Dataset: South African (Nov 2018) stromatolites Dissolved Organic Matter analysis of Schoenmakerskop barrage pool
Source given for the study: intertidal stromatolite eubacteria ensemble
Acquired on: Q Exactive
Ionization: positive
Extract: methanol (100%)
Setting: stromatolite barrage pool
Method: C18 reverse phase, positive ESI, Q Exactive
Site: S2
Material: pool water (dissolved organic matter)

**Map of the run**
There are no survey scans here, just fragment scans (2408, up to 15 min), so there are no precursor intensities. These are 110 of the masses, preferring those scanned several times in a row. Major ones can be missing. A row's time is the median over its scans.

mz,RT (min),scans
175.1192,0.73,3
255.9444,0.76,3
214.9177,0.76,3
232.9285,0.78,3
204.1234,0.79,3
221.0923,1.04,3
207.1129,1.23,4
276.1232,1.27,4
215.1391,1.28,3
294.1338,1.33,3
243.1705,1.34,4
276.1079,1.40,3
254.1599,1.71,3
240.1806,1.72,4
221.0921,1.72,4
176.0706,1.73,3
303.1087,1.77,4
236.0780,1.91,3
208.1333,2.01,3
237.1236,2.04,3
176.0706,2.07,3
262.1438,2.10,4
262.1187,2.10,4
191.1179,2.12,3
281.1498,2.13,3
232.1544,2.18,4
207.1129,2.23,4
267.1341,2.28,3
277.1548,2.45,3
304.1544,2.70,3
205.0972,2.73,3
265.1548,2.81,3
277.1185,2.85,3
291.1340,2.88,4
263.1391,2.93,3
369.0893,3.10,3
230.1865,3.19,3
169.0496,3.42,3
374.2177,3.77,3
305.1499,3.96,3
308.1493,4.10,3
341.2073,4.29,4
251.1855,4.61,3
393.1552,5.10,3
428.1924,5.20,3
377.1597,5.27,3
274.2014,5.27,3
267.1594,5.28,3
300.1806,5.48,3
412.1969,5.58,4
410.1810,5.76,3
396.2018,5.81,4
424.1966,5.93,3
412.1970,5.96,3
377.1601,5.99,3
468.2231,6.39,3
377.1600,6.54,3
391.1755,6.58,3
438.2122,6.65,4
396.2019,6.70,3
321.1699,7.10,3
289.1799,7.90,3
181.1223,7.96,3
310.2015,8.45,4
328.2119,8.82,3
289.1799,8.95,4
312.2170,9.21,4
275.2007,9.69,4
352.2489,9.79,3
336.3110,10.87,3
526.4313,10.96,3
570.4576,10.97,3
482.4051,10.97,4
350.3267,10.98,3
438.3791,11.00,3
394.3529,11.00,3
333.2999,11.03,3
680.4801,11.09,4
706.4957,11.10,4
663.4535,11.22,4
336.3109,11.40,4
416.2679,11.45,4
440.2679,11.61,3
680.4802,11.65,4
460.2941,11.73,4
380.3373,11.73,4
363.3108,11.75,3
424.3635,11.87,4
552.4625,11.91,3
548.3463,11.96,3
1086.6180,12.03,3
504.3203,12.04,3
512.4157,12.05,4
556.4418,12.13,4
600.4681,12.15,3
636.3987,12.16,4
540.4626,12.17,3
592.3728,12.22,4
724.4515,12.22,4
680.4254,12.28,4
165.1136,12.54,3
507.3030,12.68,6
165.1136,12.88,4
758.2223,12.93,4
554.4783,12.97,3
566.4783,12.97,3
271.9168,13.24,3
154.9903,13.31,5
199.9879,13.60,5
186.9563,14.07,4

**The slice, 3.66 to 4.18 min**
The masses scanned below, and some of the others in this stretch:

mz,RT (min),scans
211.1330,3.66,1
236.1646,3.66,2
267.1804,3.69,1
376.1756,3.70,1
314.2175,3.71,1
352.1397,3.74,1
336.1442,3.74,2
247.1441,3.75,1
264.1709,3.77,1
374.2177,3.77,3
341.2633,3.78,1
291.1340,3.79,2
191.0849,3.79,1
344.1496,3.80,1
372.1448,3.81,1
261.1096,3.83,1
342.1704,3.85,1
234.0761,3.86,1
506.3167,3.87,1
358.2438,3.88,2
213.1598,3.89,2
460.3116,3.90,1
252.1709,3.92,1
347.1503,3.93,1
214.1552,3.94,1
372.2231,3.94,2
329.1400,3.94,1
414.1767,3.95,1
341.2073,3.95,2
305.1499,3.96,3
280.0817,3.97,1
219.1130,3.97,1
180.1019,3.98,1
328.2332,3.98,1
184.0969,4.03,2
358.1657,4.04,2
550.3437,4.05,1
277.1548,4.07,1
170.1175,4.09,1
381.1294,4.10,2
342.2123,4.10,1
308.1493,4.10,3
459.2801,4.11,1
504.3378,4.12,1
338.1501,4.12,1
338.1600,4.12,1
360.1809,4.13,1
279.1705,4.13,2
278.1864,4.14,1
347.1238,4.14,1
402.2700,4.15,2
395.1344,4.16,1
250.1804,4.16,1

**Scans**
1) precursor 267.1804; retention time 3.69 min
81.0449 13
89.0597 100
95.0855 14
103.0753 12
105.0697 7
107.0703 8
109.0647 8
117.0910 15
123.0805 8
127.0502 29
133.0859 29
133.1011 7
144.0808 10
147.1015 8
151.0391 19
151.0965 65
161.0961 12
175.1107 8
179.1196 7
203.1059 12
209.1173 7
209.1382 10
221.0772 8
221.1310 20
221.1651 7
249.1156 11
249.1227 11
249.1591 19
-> By mass alone: 151.0965 C6H15O4+, 147.1015 C7H15O3+, 133.0859 C6H13O3+, 127.0502 C5H7N2O2+, 117.0910 C6H13O2+, 107.0703 C4H11O3+, 103.0753 C5H11O2+, 89.0597 C4H9O2+, 81.0449 C4H5N2+. Possible markers: 133.0859 (polyethylene glycol unit), 89.0597 (polyethylene glycol unit). Candidate ion formulas, none certain: C12H27O6+, score 0.26.

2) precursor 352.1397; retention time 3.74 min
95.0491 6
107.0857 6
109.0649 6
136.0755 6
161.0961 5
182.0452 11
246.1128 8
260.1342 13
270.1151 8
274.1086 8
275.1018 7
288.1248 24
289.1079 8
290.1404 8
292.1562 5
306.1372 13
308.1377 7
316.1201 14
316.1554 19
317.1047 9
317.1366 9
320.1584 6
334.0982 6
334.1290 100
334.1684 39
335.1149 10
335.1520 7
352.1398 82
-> The ion is C17H22NO7+.

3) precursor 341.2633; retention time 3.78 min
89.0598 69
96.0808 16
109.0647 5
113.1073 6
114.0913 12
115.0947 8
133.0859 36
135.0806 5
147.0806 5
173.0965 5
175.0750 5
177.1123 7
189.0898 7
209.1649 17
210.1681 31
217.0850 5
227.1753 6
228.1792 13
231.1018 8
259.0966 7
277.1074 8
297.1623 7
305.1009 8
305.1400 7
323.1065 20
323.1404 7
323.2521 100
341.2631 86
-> Ion formula probably C18H34N3O3+. The selected precursor is its M+1 isotope peak.

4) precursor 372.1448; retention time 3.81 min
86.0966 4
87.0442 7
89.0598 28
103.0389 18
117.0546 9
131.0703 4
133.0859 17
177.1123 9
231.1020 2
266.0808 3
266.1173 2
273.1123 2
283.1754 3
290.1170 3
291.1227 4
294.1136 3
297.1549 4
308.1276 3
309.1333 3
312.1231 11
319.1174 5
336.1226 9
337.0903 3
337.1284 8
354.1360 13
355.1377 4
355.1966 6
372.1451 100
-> Ion formula probably C20H22NO6+. Confidence 0.65.
Assigned peaks: 86.0966 C5H12N+; 87.0442 C4H7O2+; 89.0598 C4H9O2+; 103.0389 C4H7O3+; 117.0546 C5H9O3+; 131.0703 C6H11O3+; 133.0859 C6H13O3+; 231.1020 C14H15O3+; 266.0808 C16H12NO3+; 266.1173 C17H16NO2+; 273.1123 C16H17O4+ (loss of C4H5NO2); 290.1170 C19H16NO2+; 291.1227 C16H19O5+ (loss of C4H3NO); 308.1276 C19H18NO3+ (loss of CH2O2 + H2O); 312.1231 C18H18NO4+ (loss of C2H4O2); 319.1174 C17H19O6+ (loss of C3H3N); 336.1226 C20H18NO4+ (loss of 2 H2O); 372.1451 C20H22NO6+ (precursor)

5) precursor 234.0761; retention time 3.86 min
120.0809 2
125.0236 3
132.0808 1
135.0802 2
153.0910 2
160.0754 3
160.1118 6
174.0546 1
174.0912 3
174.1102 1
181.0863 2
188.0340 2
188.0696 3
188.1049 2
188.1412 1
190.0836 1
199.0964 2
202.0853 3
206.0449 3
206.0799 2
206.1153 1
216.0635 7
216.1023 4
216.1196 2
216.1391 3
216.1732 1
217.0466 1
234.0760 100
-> Ion formula probably C12H12NO4+. The call may need more than this one scan.

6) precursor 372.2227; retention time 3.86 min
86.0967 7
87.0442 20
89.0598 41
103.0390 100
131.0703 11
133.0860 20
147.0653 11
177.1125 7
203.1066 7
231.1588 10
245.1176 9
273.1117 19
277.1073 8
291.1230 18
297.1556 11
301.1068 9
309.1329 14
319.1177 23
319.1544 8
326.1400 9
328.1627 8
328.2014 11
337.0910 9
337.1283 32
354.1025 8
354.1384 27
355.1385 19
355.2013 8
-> C15H34NO9+; most likely C15H30O9 as [M+NH4]+. No structure assigned. Confidence 0.95.
Assigned peaks: 87.0442 C4H7O2+; 89.0598 C4H9O2+; 103.0390 C4H7O3+; 131.0703 C6H11O3+; 133.0860 C6H13O3+; 147.0653 C6H11O4+; 177.1125 C8H17O4+; 203.1066 C13H15O2+; 231.1588 C12H23O4+

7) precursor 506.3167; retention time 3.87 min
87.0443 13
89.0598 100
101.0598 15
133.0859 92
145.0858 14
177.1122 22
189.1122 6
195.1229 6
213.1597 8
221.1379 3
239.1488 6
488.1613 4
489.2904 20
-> C21H48NO12+; most likely C21H44O12 as [M+NH4]+. No structure assigned. Confidence 0.99.
Assigned peaks: 87.0443 C4H7O2+; 89.0598 C4H9O2+; 101.0598 C5H9O2+; 133.0859 C6H13O3+; 145.0858 C7H13O3+; 177.1122 C8H17O4+; 189.1122 C9H17O4+; 195.1229 C8H19O5+; 239.1488 C10H23O6+; 489.2904 C21H45O12+ (loss of NH3)
Structure candidates for C21H44O12 [M+NH4]+, most likely first: OCCOCCOCCOCCOCCOCC(O)COCCOCCOCCOCCO (in silico) (0.06); OCCOCCOCCOCCOCCOCCOCC(O)COCCOCCOCCO (in silico) (0.06); something else (0.88)

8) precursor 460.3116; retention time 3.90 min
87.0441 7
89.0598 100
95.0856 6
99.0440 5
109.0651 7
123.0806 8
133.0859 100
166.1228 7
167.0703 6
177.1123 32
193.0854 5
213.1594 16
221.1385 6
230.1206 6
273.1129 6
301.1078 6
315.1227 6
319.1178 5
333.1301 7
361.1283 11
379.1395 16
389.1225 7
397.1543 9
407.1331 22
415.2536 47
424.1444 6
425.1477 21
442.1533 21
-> C20H46NO10+; most likely C20H42O10 as [M+NH4]+. No structure assigned. Confidence 0.91. Class: Organooxygen compounds.
Assigned peaks: 87.0441 C4H7O2+; 89.0598 C4H9O2+; 95.0856 C7H11+; 99.0440 C5H7O2+; 109.0651 C7H9O+; 123.0806 C8H11O+; 133.0859 C6H13O3+; 166.1228 C10H16NO+; 167.0703 C9H11O3+; 177.1123 C8H17O4+; 193.0854 C11H13O3+; 221.1385 C10H21O5+; 415.2536 C18H39O10+ (loss of C2H7N)

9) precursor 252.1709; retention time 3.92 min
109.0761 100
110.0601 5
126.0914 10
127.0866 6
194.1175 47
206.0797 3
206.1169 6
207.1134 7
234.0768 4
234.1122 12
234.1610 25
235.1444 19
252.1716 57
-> Ion formula probably C13H22N3O2+. This ion alone may not settle the call. Confidence 0.81.
Assigned peaks: 109.0761 C6H9N2+; 110.0601 C6H8NO+; 126.0914 C7H12NO+; 127.0866 C6H11N2O+; 194.1175 C11H16NO2+ (loss of C2H6N2); 206.1169 C12H16NO2+ (loss of CH6N2); 207.1134 C11H15N2O2+ (loss of C2H7N); 234.1610 C13H20N3O+ (loss of H2O); 235.1444 C13H19N2O2+ (loss of NH3); 252.1716 C13H22N3O2+ (precursor)

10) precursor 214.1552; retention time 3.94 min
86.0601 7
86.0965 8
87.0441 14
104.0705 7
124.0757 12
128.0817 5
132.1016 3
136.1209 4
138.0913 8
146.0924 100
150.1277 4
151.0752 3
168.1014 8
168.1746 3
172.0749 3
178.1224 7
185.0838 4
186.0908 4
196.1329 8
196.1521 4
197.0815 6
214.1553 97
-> C10H20N3O2+; most likely C10H19N3O2 as [M+H]+. No structure assigned. Confidence 0.89.
Assigned peaks: 86.0601 C4H8NO+; 86.0965 C5H12N+; 87.0441 C4H7O2+; 104.0705 C4H10NO2+; 124.0757 C7H10NO+ (loss of C3H10N2O); 128.0817 C5H10N3O+ (loss of C5H10O); 138.0913 C8H12NO+ (loss of C2H8N2O); 146.0924 C5H12N3O2+ (loss of C5H8); 168.1014 C9H14NO2+ (loss of CH6N2); 214.1553 C10H20N3O2+ (precursor)
Structure candidates for C10H19N3O2 [M+H]+, most likely first: CC(C)=CCNC(N)=NCCCC(=O)O (0.21); N-(3-carboxypropyl)-N-(3-methyl-2-butenyl) guanidine, CC(C)=CCN(CCCC(=O)O)C(=N)N (0.10); CC(C)=CCOC(=O)CCCN=C(N)N (in silico) (0.06); something else (0.63)

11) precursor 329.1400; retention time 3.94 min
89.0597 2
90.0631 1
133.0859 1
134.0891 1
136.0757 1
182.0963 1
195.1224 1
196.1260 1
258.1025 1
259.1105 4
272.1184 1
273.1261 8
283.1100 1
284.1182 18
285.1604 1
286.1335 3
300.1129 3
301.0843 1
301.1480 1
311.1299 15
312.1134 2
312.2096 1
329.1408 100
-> The ion is C20H17N4O+. Confidence 1.00.
Assigned peaks: 182.0963 C13H12N+; 258.1025 C17H12N3+ (loss of C3H5NO); 259.1105 C17H13N3+•; 272.1184 C18H14N3+ (loss of C2H3NO); 273.1261 C18H15N3+•; 284.1182 C19H14N3+ (loss of CH3NO); 286.1335 C19H16N3+ (loss of HNCO); 300.1129 C19H14N3O+ (loss of CH3N); 311.1299 C20H15N4+ (loss of H2O); 312.1134 C20H14N3O+ (loss of NH3); 329.1408 C20H17N4O+ (precursor)

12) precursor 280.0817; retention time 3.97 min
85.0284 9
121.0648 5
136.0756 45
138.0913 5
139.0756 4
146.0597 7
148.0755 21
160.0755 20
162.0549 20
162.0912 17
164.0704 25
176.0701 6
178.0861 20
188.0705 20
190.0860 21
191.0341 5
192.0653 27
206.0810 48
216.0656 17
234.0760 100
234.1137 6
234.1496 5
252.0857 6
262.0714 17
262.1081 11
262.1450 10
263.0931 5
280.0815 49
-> The ion is C13H14NO6+. Confidence 1.00.
Assigned peaks: 85.0284 C4H5O2+; 121.0648 C8H9O+; 136.0756 C8H10NO+; 139.0756 C8H11O2+; 146.0597 C9H8NO+; 148.0755 C9H10NO+; 160.0755 C10H10NO+; 162.0549 C9H8NO2+; 162.0912 C10H12NO+; 164.0704 C9H10NO2+; 176.0701 C10H10NO2+; 178.0861 C10H12NO2+; 188.0705 C11H10NO2+ (loss of C2H4O4); 190.0860 C11H12NO2+ (loss of C2H2O4); 191.0341 C10H7O4+ (loss of C3H7NO2); 192.0653 C10H10NO3+ (loss of C3H4O3); 206.0810 C11H12NO3+ (loss of C2H2O3); 216.0656 C12H10NO3+ (loss of CH2O2 + H2O); 234.0760 C12H12NO4+ (loss of CH2O2); 252.0857 C12H14NO5+ (loss of CO); 262.0714 C13H12NO5+ (loss of H2O); 280.0815 C13H14NO6+ (precursor)

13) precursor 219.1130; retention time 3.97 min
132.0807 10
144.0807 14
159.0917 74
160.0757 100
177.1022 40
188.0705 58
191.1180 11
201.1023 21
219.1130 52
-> Level 3: related to the [M+H]+ ion of C5:0 Serotonin, CCCCC(=O)NCCc1c[nH]c2ccc(O)cc12, with -C3H6 (-42.0470 Da). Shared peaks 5, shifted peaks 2. So [M+H]+ of C12H14N2O2. The formula is firmer than the structure.
Assigned peaks: 132.0807 C9H10N+ (loss of C3H5NO2); 159.0917 C10H11N2+ (loss of C2H4O2); 160.0757 C10H10NO+ (loss of C2H5NO); 177.1022 C10H13N2O+ (loss of C2H2O); 201.1023 C12H13N2O+ (loss of H2O); 219.1130 C12H15N2O2+ (precursor)

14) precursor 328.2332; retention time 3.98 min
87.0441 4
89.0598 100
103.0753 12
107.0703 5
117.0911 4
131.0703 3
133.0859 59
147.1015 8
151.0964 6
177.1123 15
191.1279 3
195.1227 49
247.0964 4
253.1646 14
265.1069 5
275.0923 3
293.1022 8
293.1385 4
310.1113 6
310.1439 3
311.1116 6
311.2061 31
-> C14H34NO7+; most likely C14H30O7 as [M+NH4]+. No structure assigned. Confidence 0.98.
Assigned peaks: 87.0441 C4H7O2+; 89.0598 C4H9O2+; 103.0753 C5H11O2+; 107.0703 C4H11O3+; 117.0911 C6H13O2+; 133.0859 C6H13O3+; 147.1015 C7H15O3+; 151.0964 C6H15O4+; 177.1123 C8H17O4+; 195.1227 C8H19O5+; 253.1646 C11H25O6+ (loss of C3H9NO); 311.2061 C14H31O7+ (loss of NH3)
Structure candidates for C14H30O7 [M+NH4]+, most likely first: OCCCOCCOCCOCCOCCOCCCO (0.10); OCCCOCCCOCCOCCOCCOCCO (in silico) (0.05); CC(O)COC(C)COCCOCCOCCOCCO (in silico) (0.04); something else (0.81)

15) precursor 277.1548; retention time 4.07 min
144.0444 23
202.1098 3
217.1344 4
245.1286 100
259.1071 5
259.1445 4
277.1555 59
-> Ion formula probably C15H21N2O3+. Confidence 0.78.
Assigned peaks: 144.0444 C9H6NO+; 245.1286 C14H17N2O2+ (loss of CH4O); 259.1445 C15H19N2O2+ (loss of H2O); 277.1555 C15H21N2O3+ (precursor)
Structure candidates for C15H20N2O3 [M+H]+, most likely first: COC12ONC(c3ccccc3O)C1N1CCC2CC1 (0.13); something else (0.87)

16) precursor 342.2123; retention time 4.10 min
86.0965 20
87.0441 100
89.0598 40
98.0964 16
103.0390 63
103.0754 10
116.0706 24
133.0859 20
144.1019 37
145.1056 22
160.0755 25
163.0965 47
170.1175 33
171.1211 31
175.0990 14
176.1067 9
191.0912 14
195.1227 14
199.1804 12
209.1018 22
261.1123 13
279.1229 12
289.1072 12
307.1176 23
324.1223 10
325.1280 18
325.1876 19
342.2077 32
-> Ion formula probably C14H32NO8+. Confidence 0.82.
Assigned peaks: 86.0965 C5H12N+; 87.0441 C4H7O2+; 89.0598 C4H9O2+; 98.0964 C6H12N+; 103.0390 C4H7O3+; 103.0754 C5H11O2+; 116.0706 C5H10NO2+; 133.0859 C6H13O3+; 144.1019 C7H14NO2+; 160.0755 C10H10NO+; 163.0965 C7H15O4+; 170.1175 C9H16NO2+; 175.0990 C11H13NO+•; 176.1067 C11H14NO+; 195.1227 C8H19O5+; 209.1018 C8H17O6+
Structure candidates for C14H28O8 [M+NH4]+, most likely first: formylmethyl hexaethylene glycol, O=CCOCCOCCOCCOCCOCCOCCO (0.10); something else (0.90)

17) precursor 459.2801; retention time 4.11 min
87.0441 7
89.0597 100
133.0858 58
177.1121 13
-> decaethylene glycol, OCCOCCOCCOCCOCCOCCOCCOCCOCCOCCO; C20H42O11, [M+H]+. No standard was run. Confidence 0.90.
Assigned peaks: 87.0441 C4H7O2+; 89.0597 C4H9O2+ (piece *CCOCCO); 133.0858 C6H13O3+ (piece *CCOCCOCCO); 177.1121 C8H17O4+ (piece *CCOCCOCCOCCO)
Structure candidates for C20H42O11 [M+H]+, most likely first: decaethylene glycol, OCCOCCOCCOCCOCCOCCOCCOCCOCCOCCO (0.90); something else (0.10)

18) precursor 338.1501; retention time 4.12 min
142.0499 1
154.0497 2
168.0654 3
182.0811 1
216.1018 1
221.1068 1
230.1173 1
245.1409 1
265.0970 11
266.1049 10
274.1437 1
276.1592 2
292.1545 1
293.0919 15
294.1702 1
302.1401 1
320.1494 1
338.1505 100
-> Zolpidem carboxylic acid, Cc1ccc2nc(-c3ccc(C(=O)O)cc3)c(CC(=O)N(C)C)n2c1 or a close isomer (C19H19N3O3, [M+H]+). Confidence 0.97. Class: Azoles.
Assigned peaks: 142.0499 C6H8NO3+; 154.0497 C7H8NO3+; 168.0654 C8H10NO3+; 182.0811 C9H12NO3+; 216.1018 C13H14NO2+; 221.1068 C15H13N2+; 230.1173 C14H16NO2+; 265.0970 C16H13N2O2+ (loss of C3H7NO); 266.1049 C16H14N2O2+•; 293.0919 C17H13N2O3+ (loss of C2H7N); 338.1505 C19H20N3O3+ (precursor)
Structure candidates for C19H19N3O3 [M+H]+, most likely first: Zolpidem carboxylic acid, Cc1ccc2nc(-c3ccc(C(=O)O)cc3)c(CC(=O)N(C)C)n2c1 (0.30); Cc1ccc(-c2nc3ccc(C(=O)O)cn3c2CC(=O)N(C)C)cc1 (0.25); something else (0.45)

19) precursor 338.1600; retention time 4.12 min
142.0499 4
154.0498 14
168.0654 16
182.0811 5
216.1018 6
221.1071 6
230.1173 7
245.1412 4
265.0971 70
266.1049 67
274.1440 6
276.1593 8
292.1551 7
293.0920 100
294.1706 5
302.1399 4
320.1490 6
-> By mass alone: 168.0654 C8H10NO3+, 154.0498 C7H8NO3+.

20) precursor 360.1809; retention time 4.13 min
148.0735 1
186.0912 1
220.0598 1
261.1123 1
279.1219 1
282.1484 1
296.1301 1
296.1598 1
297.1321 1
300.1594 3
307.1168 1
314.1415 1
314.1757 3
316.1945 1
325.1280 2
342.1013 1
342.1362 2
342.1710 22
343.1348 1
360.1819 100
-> The ion is C20H26NO5+.

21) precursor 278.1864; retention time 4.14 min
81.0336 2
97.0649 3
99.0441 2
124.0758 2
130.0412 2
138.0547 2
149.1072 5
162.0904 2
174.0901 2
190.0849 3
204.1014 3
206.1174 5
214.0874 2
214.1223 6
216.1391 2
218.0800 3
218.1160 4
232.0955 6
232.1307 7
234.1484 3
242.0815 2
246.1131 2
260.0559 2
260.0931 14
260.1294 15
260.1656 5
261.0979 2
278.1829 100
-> By mass alone: 149.1072 C9H13N2+, 138.0547 C7H8NO2+, 124.0758 C7H10NO+, 99.0441 C5H7O2+, 97.0649 C6H9O+, 81.0336 C5H5O+.

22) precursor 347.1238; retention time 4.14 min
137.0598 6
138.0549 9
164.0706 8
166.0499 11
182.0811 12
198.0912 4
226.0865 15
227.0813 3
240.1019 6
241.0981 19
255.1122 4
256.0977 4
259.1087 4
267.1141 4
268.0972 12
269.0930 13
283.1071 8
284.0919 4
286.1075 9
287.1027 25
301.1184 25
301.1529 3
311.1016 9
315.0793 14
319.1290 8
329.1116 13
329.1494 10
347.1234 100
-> C17H19N2O6+; most likely C17H18N2O6 as [M+H]+. No structure assigned. Confidence 0.80.
Assigned peaks: 137.0598 C8H9O2+; 138.0549 C7H8NO2+; 164.0706 C9H10NO2+; 166.0499 C8H8NO3+; 182.0811 C9H12NO3+; 198.0912 C13H12NO+; 226.0865 C14H12NO2+; 227.0813 C13H11N2O2+; 240.1019 C15H14NO2+; 241.0981 C14H13N2O2+; 255.1122 C15H15N2O2+ (loss of C2H4O4); 256.0977 C15H14NO3+ (loss of C2H5NO3); 268.0972 C16H14NO3+ (loss of CH5NO3); 269.0930 C15H13N2O3+ (loss of C2H6O3); 283.1071 C16H15N2O3+ (loss of CH2O2 + H2O); 284.0919 C16H14NO4+ (loss of CH5NO2); 286.1075 C16H16NO4+ (loss of CH3NO2); 287.1027 C15H15N2O4+ (loss of C2H4O2); 301.1184 C16H17N2O4+ (loss of CH2O2); 319.1290 C16H19N2O5+ (loss of CO); 347.1234 C17H19N2O6+ (precursor)

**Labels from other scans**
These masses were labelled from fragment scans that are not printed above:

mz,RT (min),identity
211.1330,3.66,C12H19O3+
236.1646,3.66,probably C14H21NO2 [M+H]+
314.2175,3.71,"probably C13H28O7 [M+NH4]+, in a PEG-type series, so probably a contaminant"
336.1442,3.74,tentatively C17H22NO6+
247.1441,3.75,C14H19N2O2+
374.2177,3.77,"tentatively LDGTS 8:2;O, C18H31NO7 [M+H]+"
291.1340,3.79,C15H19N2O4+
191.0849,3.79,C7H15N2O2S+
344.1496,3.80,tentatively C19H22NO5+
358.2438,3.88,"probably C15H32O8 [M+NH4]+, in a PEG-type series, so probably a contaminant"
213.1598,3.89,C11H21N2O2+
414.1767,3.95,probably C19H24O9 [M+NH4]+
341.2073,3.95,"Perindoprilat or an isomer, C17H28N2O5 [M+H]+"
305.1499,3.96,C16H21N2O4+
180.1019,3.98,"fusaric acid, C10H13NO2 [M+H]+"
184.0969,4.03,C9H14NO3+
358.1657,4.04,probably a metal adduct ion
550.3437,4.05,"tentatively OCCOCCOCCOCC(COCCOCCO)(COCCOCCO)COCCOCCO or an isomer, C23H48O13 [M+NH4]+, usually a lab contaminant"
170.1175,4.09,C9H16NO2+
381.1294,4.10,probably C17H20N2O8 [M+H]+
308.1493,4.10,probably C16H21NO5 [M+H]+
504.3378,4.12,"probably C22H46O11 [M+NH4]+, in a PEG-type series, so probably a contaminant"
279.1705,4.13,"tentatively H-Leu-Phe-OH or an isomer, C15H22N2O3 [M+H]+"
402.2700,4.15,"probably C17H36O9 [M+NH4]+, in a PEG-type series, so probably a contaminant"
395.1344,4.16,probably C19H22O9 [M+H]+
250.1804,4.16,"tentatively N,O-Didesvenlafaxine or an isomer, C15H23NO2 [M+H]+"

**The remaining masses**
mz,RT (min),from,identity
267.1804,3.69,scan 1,unassigned
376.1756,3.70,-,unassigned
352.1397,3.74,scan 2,probably C17H22NO7+
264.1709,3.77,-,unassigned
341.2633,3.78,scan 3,perhaps an isotope peak of C18H34N3O3+
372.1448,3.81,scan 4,tentatively C20H22NO6+
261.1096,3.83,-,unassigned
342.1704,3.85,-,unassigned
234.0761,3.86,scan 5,tentatively C12H12NO4+
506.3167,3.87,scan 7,"probably C21H44O12 [M+NH4]+, in a PEG-type series, so probably a contaminant"
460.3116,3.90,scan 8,"probably C20H42O10 [M+NH4]+, in a PEG-type series, so probably a contaminant"
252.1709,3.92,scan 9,tentatively C13H22N3O2+
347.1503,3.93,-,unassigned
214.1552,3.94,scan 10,probably C10H19N3O2 [M+H]+
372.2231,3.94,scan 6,"probably C15H30O9 [M+NH4]+, in a PEG-type series, so probably a contaminant"
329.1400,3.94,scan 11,C20H17N4O+
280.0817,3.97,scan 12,C13H14NO6+
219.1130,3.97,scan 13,probably C12H14N2O2 [M+H]+
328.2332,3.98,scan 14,"probably C14H30O7 [M+NH4]+, in a PEG-type series, so probably a contaminant"
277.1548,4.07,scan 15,tentatively C15H21N2O3+
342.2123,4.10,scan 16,"tentatively C14H32NO8+, in a PEG-type series, so probably a contaminant"
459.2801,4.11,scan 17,"decaethylene glycol, C20H42O11 [M+H]+, usually a lab contaminant"
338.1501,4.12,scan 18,"Zolpidem carboxylic acid or an isomer, C19H19N3O3 [M+H]+"
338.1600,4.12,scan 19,unassigned
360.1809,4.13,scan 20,probably C20H26NO5+
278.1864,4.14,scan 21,unassigned
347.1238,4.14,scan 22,probably C17H18N2O6 [M+H]+